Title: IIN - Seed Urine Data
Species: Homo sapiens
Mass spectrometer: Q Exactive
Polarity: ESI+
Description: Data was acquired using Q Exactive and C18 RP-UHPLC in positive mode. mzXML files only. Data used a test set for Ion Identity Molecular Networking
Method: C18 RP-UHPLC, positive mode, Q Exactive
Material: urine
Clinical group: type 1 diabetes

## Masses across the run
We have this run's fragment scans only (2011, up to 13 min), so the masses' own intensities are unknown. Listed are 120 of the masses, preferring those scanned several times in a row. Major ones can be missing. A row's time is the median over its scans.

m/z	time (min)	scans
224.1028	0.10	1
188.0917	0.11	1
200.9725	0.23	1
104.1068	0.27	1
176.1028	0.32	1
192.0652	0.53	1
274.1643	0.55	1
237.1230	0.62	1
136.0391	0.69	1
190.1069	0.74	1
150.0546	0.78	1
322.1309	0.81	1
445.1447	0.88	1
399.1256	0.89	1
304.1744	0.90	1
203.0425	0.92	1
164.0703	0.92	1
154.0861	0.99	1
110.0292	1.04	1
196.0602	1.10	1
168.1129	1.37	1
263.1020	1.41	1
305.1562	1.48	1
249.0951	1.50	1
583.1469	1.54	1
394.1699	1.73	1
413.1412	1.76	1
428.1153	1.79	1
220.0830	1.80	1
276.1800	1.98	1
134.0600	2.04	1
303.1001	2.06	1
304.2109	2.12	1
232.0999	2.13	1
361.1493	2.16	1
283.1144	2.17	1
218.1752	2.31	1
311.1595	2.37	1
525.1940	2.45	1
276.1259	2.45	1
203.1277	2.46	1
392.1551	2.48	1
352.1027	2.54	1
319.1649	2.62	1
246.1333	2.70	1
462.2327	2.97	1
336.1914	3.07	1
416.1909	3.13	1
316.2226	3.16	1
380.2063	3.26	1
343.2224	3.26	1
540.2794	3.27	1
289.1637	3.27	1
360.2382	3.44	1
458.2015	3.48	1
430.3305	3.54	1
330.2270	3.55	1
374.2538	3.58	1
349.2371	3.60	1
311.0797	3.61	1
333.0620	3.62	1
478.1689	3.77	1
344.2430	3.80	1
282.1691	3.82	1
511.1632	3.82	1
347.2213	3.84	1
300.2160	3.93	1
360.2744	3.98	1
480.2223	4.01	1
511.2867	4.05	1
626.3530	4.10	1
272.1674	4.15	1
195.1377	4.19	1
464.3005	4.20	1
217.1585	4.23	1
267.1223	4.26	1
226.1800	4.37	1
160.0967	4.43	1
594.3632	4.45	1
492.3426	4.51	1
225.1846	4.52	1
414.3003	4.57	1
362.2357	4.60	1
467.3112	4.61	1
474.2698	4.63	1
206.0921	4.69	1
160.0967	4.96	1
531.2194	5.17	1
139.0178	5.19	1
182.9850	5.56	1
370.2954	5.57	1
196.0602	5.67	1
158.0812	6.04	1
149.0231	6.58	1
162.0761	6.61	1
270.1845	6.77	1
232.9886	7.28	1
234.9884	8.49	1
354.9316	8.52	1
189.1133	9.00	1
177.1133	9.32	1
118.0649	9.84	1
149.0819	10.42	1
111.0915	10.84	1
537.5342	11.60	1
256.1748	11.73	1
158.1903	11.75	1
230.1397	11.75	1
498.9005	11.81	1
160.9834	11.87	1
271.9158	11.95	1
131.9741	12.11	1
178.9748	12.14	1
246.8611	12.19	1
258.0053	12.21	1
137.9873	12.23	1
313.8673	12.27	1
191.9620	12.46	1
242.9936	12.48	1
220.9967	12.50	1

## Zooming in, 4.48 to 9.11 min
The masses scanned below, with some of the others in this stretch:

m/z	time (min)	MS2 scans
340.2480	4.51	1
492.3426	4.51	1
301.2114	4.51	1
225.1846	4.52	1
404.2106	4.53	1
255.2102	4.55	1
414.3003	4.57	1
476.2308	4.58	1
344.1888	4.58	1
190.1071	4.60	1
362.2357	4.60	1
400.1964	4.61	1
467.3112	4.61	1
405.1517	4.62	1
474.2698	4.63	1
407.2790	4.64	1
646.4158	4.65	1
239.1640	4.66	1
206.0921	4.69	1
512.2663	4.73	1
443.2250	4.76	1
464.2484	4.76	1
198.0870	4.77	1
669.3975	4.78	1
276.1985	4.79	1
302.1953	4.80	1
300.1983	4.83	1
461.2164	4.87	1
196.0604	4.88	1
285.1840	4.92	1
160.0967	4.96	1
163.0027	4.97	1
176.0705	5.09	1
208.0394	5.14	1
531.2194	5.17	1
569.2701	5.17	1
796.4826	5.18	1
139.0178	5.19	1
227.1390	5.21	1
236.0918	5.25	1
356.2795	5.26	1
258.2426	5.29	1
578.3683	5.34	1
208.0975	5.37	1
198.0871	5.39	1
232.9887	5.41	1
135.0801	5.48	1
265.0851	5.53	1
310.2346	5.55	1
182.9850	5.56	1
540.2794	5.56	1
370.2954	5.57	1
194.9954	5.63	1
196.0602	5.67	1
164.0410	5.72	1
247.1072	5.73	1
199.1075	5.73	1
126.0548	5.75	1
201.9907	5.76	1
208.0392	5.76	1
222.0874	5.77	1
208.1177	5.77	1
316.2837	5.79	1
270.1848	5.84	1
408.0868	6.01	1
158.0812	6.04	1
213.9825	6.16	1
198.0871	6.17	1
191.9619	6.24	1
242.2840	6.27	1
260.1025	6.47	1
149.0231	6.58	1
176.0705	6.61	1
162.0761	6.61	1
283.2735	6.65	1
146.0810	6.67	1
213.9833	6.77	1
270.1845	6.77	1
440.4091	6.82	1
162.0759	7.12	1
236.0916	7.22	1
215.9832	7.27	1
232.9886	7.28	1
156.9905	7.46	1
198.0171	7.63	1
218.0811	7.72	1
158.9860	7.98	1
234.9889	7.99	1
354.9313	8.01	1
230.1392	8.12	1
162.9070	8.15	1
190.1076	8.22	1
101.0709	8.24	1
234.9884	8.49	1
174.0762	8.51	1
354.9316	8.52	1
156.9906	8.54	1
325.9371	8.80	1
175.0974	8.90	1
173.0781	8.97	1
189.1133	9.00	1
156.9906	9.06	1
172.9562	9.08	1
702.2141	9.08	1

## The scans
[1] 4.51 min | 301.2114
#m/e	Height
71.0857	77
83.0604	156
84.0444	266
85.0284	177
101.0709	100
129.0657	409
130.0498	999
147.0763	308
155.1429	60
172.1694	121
Putatively Gln-C10:0 (C15H28N2O4, [M+H]+): CCCCCCCCCC(=O)NC(CCC(N)=O)C(=O)O.
Assigned peaks: 71.0857: C5H11+ | 83.0604: C4H7N2+ | 84.0444: C4H6NO+ | 101.0709: C4H9N2O+ | 129.0657: C5H9N2O2+ | 130.0498: C5H8NO3+ | 147.0763: C5H11N2O3+ | 155.1429: C10H19O+ | 172.1694: C10H22NO+

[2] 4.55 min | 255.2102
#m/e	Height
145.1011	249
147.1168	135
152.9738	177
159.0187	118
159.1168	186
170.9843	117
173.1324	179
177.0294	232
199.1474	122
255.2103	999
Tentative composition C19H27+.
Assigned peaks: 145.1011: C11H13+ | 147.1168: C11H15+ | 159.1168: C12H15+ loss of C7H12 | 173.1324: C13H17+ loss of C6H10 | 199.1474: C15H19+ loss of C4H8 | 255.2103: precursor
Structure candidates for C19H26 [M+H]+, most likely first: CC12C=CCC1C1=CC=C3CCCCC3(C)C1CC2 (0.15) | something else (0.85)

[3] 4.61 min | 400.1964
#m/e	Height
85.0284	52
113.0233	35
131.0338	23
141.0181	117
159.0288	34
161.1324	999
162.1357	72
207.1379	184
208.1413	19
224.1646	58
Likely CC(C)Cc1ccc(C(C)C(=O)OC2OC(C(=O)O)C(O)C(O)C2O)cc1 or a close isomer (C19H26O8, [M+NH4]+).
Assigned peaks: 85.0284: C4H5O2+ | 141.0181: C6H5O4+ | 161.1324: C12H17+ | 207.1379: C13H19O2+ | 224.1646: C13H22NO2+

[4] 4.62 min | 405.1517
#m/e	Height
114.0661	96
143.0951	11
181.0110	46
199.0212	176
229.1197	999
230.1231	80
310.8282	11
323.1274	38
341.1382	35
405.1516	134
Appears at about the same time as scan 3, and the two masses fit one molecule, C19H26O8, as [M+NH4]+ there and [M+Na]+ here. That would make the ion C19H26NaO8+.
Assigned peaks: 181.0110: C6H6NaO5+ | 199.0212: C6H8NaO6+ | 229.1197: C13H18NaO2+ | 405.1516: precursor

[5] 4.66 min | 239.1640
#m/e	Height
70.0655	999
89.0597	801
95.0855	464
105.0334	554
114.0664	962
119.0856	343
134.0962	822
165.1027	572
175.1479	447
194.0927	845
Neutral losses: CH2O2 + H2O to 175.1479. By mass alone: 165.1027 C9H13N2O+, 119.0856 C9H11+, 95.0855 C7H11+, 89.0597 C4H9O2+. Commonly read as 89.0597 (polyethylene glycol unit), though other structures fit.

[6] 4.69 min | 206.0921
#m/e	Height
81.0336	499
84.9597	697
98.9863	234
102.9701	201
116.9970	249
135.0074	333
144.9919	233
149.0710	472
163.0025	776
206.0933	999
By mass alone: 81.0336 C5H5O+.

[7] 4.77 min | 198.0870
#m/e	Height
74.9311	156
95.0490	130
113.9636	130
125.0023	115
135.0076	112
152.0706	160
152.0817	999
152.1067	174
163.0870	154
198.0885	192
Ion C8H12N3O3+, likely [M+H]+ of C8H11N3O3; structure open.
Assigned peaks: 95.0490: C6H7O+ | 152.0817: C7H10N3O+ loss of CH2O2 | 198.0885: precursor
Structure candidates for C8H11N3O3 [M+H]+, most likely first: N-Acetylhistidine, CC(=O)NC(Cc1cnc[nH]1)C(=O)O (0.25) | something else (0.75)

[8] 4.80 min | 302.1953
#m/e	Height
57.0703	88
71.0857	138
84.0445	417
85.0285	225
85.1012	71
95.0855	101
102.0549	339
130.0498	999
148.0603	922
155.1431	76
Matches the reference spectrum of Glu-C10:0. Formula C15H27NO5, ion [M+H]+, structure O=C(O)C(CCC(=O)O)NC(=O)CCCCCCCCC.
Assigned peaks: 57.0703: C4H9+ | 71.0857: C5H11+ | 84.0445: C4H6NO+ | 85.1012: C6H13+ | 95.0855: C7H11+ | 102.0549: C4H8NO2+ | 130.0498: C5H8NO3+ | 148.0603: C5H10NO4+ | 155.1431: C10H19O+

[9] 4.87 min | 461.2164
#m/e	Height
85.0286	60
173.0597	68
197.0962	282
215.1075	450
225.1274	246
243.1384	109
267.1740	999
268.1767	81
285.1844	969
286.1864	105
Ion C25H33O8+, likely [M+H]+ of C25H32O8; structure open.
Assigned peaks: 85.0286: C4H5O2+ | 173.0597: C11H9O2+ | 197.0962: C14H13O+ | 215.1075: C14H15O2+ | 225.1274: C16H17O+ | 243.1384: C16H19O2+ | 267.1740: C19H23O+ | 285.1844: C19H25O2+

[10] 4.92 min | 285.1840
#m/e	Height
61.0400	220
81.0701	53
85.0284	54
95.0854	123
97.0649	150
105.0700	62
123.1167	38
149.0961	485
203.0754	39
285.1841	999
Tentative composition C19H25O2+.
Assigned peaks: 81.0701: C6H9+ | 85.0284: C4H5O2+ | 95.0854: C7H11+ | 97.0649: C6H9O+ | 105.0700: C8H9+ | 123.1167: C9H15+ | 149.0961: C10H13O+ | 285.1841: precursor

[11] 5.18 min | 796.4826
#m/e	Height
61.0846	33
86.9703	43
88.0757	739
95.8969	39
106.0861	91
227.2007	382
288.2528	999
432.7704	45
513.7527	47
By mass alone: 106.0861 C4H12NO2+, 88.0757 C4H10NO+.

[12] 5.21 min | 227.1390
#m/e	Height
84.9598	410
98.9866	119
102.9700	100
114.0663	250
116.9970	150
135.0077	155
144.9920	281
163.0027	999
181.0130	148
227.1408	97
Tentative composition C11H19N2O3+. This spectrum alone may not be enough to confirm it. Much of the strong signal is not assigned to this ion.

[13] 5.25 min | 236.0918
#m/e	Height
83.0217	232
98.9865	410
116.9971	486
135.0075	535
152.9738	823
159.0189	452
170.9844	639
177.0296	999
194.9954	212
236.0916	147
Probably not a sample metabolite as such: calcium adduct ion, CaC6H18N3O4+.

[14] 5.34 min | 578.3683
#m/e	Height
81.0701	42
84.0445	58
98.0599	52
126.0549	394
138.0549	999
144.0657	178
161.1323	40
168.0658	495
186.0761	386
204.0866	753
Tentative composition C32H52NO8+.
Assigned peaks: 81.0701: C6H9+ | 84.0445: C4H6NO+ | 98.0599: C5H8NO+ | 126.0549: C6H8NO2+ | 138.0549: C7H8NO2+ | 144.0657: C6H10NO3+ | 161.1323: C12H17+ | 168.0658: C8H10NO3+ | 186.0761: C8H12NO4+ | 204.0866: C8H14NO5+

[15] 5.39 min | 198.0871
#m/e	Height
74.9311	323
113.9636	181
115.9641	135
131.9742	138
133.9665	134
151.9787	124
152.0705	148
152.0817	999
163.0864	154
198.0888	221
Ion C8H12N3O3+, likely [M+H]+ of C8H11N3O3; structure open. Much of the strong signal is not assigned to this ion.

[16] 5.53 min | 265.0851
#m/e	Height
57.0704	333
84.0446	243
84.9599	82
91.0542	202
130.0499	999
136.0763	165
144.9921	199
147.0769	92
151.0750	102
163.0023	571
By mass alone: 136.0763 C8H10NO+, 130.0499 C5H8NO3+, 91.0542 C7H7+, 84.0446 C4H6NO+, 57.0704 C4H9+. Commonly read as 136.0763 (tyrosine immonium), 91.0542 (benzyl or tropylium), 84.0446 (glutamate or glutamine fragment), though other structures fit.

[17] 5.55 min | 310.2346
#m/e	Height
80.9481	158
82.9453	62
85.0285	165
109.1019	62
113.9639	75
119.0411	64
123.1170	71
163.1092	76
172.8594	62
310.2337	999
Ion formula C16H33NNaO3+; adduct and structure open. Another ion of the same compound would help confirm this.

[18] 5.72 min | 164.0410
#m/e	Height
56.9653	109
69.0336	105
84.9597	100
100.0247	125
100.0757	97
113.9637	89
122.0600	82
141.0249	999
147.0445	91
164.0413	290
Neutral losses: CH2O2 + H2O to 100.0247.

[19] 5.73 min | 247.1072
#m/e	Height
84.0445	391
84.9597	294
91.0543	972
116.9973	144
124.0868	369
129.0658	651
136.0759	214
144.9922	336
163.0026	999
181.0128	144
Ion formula C13H15N2O3+; adduct and structure open.

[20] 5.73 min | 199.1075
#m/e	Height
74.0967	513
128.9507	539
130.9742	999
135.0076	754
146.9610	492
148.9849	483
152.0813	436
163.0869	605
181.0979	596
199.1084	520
Tentative composition C9H15N2O3+. This spectrum alone may not be enough to confirm it. Much of the strong signal is not assigned to this ion.

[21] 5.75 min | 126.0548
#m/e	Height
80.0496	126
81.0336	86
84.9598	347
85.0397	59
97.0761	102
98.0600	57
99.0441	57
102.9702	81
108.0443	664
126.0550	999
Ion C6H8NO2+, likely [M+H]+ of C6H7NO2; structure open.
Assigned peaks: 80.0496: C5H6N+ loss of CH2O2 | 81.0336: C5H5O+ loss of CH3NO | 98.0600: C5H8NO+ loss of CO | 99.0441: C5H7O2+ loss of HCN | 108.0443: C6H6NO+ loss of H2O | 126.0550: precursor

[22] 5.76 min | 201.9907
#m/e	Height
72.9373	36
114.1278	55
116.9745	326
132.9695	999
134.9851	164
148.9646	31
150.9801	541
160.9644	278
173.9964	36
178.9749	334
Reads as inorganic or metal-containing ion.

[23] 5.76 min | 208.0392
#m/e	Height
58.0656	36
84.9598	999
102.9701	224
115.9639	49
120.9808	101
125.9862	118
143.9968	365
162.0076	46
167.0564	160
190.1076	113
Probably not a sample metabolite as such: calcium adduct ion, CaC7H10N3O2+.

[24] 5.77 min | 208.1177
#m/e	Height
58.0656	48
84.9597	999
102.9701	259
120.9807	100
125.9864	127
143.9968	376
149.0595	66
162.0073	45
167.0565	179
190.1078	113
Tentative composition C8H18NO5+. This spectrum alone may not be enough to confirm it. Much of the strong signal is not assigned to this ion.

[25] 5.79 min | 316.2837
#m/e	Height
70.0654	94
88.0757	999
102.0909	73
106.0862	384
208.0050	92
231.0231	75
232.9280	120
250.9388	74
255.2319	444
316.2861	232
Tentatively N,N-bis(2-hydroxyethyl)tetradecanamide, CCCCCCCCCCCCCC(=O)N(CCO)CCO or a related isomer (C18H37NO3, [M+H]+).
Assigned peaks: 70.0654: C4H8N+ | 88.0757: C4H10NO+ | 102.0909: C5H12NO+ | 106.0862: C4H12NO2+ | 255.2319: C16H31O2+ loss of C2H7NO | 316.2861: precursor

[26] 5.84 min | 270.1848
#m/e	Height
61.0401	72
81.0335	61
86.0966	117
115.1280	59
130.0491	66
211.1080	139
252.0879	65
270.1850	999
Tentative composition C18H24NO+.

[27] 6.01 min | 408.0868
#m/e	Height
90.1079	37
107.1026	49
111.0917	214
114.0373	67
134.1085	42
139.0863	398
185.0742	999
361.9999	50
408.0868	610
Tentative composition C18H22N3O2S3+.
Assigned peaks: 111.0917: C6H11N2+ | 114.0373: C5H8NS+ | 139.0863: C7H11N2O+ | 185.0742: C8H13N2OS+ | 408.0868: precursor
Structure candidates for C18H21N3O2S3 [M+H]+, most likely first: CN1C2SCC1(C)C(=O)N1C2CSC1C1CSC(c2ccccc2O)=N1 (in silico) (0.17) | something else (0.83)

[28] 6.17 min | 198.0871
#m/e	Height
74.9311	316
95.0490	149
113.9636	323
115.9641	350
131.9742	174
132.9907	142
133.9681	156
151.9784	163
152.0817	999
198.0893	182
Tentative composition C8H12N3O3+. Much of the strong signal is not assigned to this ion.

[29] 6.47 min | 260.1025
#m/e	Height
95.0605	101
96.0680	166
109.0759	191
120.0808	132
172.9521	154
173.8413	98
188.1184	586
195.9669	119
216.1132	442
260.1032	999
Tentative composition C13H14N3O3+.
Assigned peaks: 95.0605: C5H7N2+ | 109.0759: C6H9N2+ | 120.0808: C8H10N+ | 188.1184: C11H14N3+ loss of C2O3 | 216.1132: C12H14N3O+ loss of CO2 | 260.1032: precursor

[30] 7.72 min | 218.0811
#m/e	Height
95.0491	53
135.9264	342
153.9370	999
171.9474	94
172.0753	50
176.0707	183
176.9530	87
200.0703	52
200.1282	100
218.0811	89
Tentative composition C12H12NO3+. This spectrum alone may not be enough to confirm it. Much of the strong signal is not assigned to this ion.

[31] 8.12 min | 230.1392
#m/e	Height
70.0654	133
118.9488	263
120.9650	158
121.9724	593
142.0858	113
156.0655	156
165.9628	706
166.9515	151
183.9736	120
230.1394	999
By mass alone: 156.0655 C7H10NO3+, 70.0654 C4H8N+. Commonly read as 70.0654 (proline immonium), though other structures fit.

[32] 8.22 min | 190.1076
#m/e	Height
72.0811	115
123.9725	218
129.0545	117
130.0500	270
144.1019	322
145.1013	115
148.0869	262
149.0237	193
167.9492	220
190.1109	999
Neutral losses: CH2O2 to 144.1019. By mass alone: 148.0869 C8H10N3+, 144.1019 C7H14NO2+, 130.0500 C5H8NO3+, 129.0545 C6H9O3+, 72.0811 C4H10N+.

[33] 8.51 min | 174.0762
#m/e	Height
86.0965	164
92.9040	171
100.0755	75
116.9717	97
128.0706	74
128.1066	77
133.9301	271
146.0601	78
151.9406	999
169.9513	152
Tentative composition C7H12NO4+. This spectrum alone may not be enough to confirm it. Much of the strong signal is not assigned to this ion.

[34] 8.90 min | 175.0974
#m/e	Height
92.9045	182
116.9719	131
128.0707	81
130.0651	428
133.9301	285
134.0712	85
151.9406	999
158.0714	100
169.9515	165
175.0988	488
Tentative composition C9H11N4+. This spectrum alone may not be enough to confirm it. Much of the strong signal is not assigned to this ion.

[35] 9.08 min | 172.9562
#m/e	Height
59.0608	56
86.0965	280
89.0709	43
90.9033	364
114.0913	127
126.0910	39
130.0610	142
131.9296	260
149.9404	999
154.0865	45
Reads as inorganic or metal-containing ion.

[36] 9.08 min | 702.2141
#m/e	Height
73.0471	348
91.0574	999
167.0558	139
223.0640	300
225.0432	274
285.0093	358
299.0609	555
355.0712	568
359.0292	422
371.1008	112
Reads as siloxane background ion.

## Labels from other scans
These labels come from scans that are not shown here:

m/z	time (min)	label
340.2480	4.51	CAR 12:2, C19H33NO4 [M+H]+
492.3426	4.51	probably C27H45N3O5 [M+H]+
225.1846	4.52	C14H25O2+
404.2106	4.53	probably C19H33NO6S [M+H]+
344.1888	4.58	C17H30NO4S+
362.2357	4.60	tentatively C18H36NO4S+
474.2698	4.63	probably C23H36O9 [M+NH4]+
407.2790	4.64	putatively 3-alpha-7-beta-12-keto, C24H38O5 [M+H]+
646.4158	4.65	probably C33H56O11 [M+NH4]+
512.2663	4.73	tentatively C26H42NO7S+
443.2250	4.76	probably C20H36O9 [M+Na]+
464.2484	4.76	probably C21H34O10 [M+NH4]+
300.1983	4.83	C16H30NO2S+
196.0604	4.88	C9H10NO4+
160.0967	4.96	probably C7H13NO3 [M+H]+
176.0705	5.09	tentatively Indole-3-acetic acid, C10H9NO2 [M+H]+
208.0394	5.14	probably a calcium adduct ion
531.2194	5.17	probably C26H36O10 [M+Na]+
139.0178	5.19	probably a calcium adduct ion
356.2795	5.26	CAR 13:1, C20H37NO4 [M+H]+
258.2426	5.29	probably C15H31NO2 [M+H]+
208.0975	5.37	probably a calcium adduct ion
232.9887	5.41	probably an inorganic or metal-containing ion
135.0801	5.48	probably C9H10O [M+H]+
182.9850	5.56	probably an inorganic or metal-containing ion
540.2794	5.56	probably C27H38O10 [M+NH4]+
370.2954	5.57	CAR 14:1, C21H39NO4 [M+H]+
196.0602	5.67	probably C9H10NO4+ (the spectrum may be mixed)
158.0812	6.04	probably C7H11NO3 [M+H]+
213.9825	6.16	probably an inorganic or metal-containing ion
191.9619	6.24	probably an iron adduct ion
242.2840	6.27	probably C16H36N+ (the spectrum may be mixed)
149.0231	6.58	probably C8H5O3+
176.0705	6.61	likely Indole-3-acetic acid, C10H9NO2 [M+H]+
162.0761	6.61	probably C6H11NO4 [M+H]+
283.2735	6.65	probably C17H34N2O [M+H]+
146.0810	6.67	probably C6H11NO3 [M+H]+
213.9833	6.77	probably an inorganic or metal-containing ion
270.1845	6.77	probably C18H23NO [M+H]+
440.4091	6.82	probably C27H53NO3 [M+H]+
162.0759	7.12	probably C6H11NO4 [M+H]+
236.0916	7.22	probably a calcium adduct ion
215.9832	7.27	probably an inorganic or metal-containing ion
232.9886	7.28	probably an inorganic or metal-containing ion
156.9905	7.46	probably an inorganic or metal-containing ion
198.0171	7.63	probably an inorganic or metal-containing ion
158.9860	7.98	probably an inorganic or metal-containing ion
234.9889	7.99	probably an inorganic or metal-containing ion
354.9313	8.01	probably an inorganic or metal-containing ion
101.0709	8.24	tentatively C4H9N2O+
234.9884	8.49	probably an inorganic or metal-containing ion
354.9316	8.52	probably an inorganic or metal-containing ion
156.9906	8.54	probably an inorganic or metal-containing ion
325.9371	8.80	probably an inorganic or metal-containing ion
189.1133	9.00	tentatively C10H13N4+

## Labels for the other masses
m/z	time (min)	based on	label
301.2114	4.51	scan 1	putatively Gln-C10:0, C15H28N2O4 [M+H]+
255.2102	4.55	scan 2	tentatively C19H27+
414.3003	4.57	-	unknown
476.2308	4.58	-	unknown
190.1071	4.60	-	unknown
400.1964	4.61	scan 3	likely CC(C)Cc1ccc(C(C)C(=O)OC2OC(C(=O)O)C(O)C(O)C2O)cc1 or an isomer, C19H26O8 [M+NH4]+
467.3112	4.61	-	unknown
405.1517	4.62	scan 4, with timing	probably [M+Na]+ of the molecule that gives 400.1964 (C19H26O8)
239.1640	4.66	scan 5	unknown
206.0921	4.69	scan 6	unknown
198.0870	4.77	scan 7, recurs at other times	probably C8H11N3O3 [M+H]+ (perhaps background, or a peak's tail)
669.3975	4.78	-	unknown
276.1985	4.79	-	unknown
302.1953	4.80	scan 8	putatively Glu-C10:0, C15H27NO5 [M+H]+
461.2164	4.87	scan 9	probably C25H32O8 [M+H]+
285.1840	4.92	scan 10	tentatively C19H25O2+
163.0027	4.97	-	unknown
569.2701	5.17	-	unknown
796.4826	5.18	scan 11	unknown
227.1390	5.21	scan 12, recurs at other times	tentatively C11H19N2O3+ (the spectrum may be mixed) (perhaps background, or a peak's tail)
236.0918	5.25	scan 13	probably a calcium adduct ion
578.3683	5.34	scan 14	tentatively C32H52NO8+
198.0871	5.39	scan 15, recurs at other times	probably C8H11N3O3 [M+H]+ (the spectrum may be mixed) (perhaps background, or a peak's tail)
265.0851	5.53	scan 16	unknown
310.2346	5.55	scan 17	probably C16H33NNaO3+
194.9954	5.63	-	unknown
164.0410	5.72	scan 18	unknown
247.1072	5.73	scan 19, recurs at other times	probably C13H15N2O3+ (perhaps background, or a peak's tail)
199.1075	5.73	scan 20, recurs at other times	tentatively C9H15N2O3+ (the spectrum may be mixed) (perhaps background, or a peak's tail)
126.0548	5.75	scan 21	probably C6H7NO2 [M+H]+
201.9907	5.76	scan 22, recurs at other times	probably an inorganic or metal-containing ion (perhaps background, or a peak's tail)
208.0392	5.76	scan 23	probably a calcium adduct ion
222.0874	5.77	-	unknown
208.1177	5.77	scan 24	tentatively C8H18NO5+ (the spectrum may be mixed)
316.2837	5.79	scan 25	tentatively N,N-bis(2-hydroxyethyl)tetradecanamide or an isomer, C18H37NO3 [M+H]+, usually a lab contaminant
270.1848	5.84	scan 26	tentatively C18H24NO+
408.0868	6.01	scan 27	tentatively C18H22N3O2S3+
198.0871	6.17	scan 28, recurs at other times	tentatively C8H12N3O3+ (the spectrum may be mixed) (perhaps background, or a peak's tail)
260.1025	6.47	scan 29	tentatively C13H14N3O3+
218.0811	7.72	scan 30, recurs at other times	tentatively C12H12NO3+ (the spectrum may be mixed) (perhaps background, or a peak's tail)
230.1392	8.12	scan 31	unknown
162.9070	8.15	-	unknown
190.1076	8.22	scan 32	unknown
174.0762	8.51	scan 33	tentatively C7H12NO4+ (the spectrum may be mixed)
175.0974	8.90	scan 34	tentatively C9H11N4+ (the spectrum may be mixed)
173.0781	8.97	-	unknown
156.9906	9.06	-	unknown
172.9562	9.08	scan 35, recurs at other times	probably an inorganic or metal-containing ion (perhaps background, or a peak's tail)
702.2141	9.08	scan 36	probably a siloxane background ion

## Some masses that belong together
- At 4.61 min, 2 masses probably come from one molecule, likely CC(C)Cc1ccc(C(C)C(=O)OC2OC(C(=O)O)C(O)C(O)C2O)cc1 or an isomer (C19H26O8): 400.1964 [M+NH4]+ and 405.1517 [M+Na]+.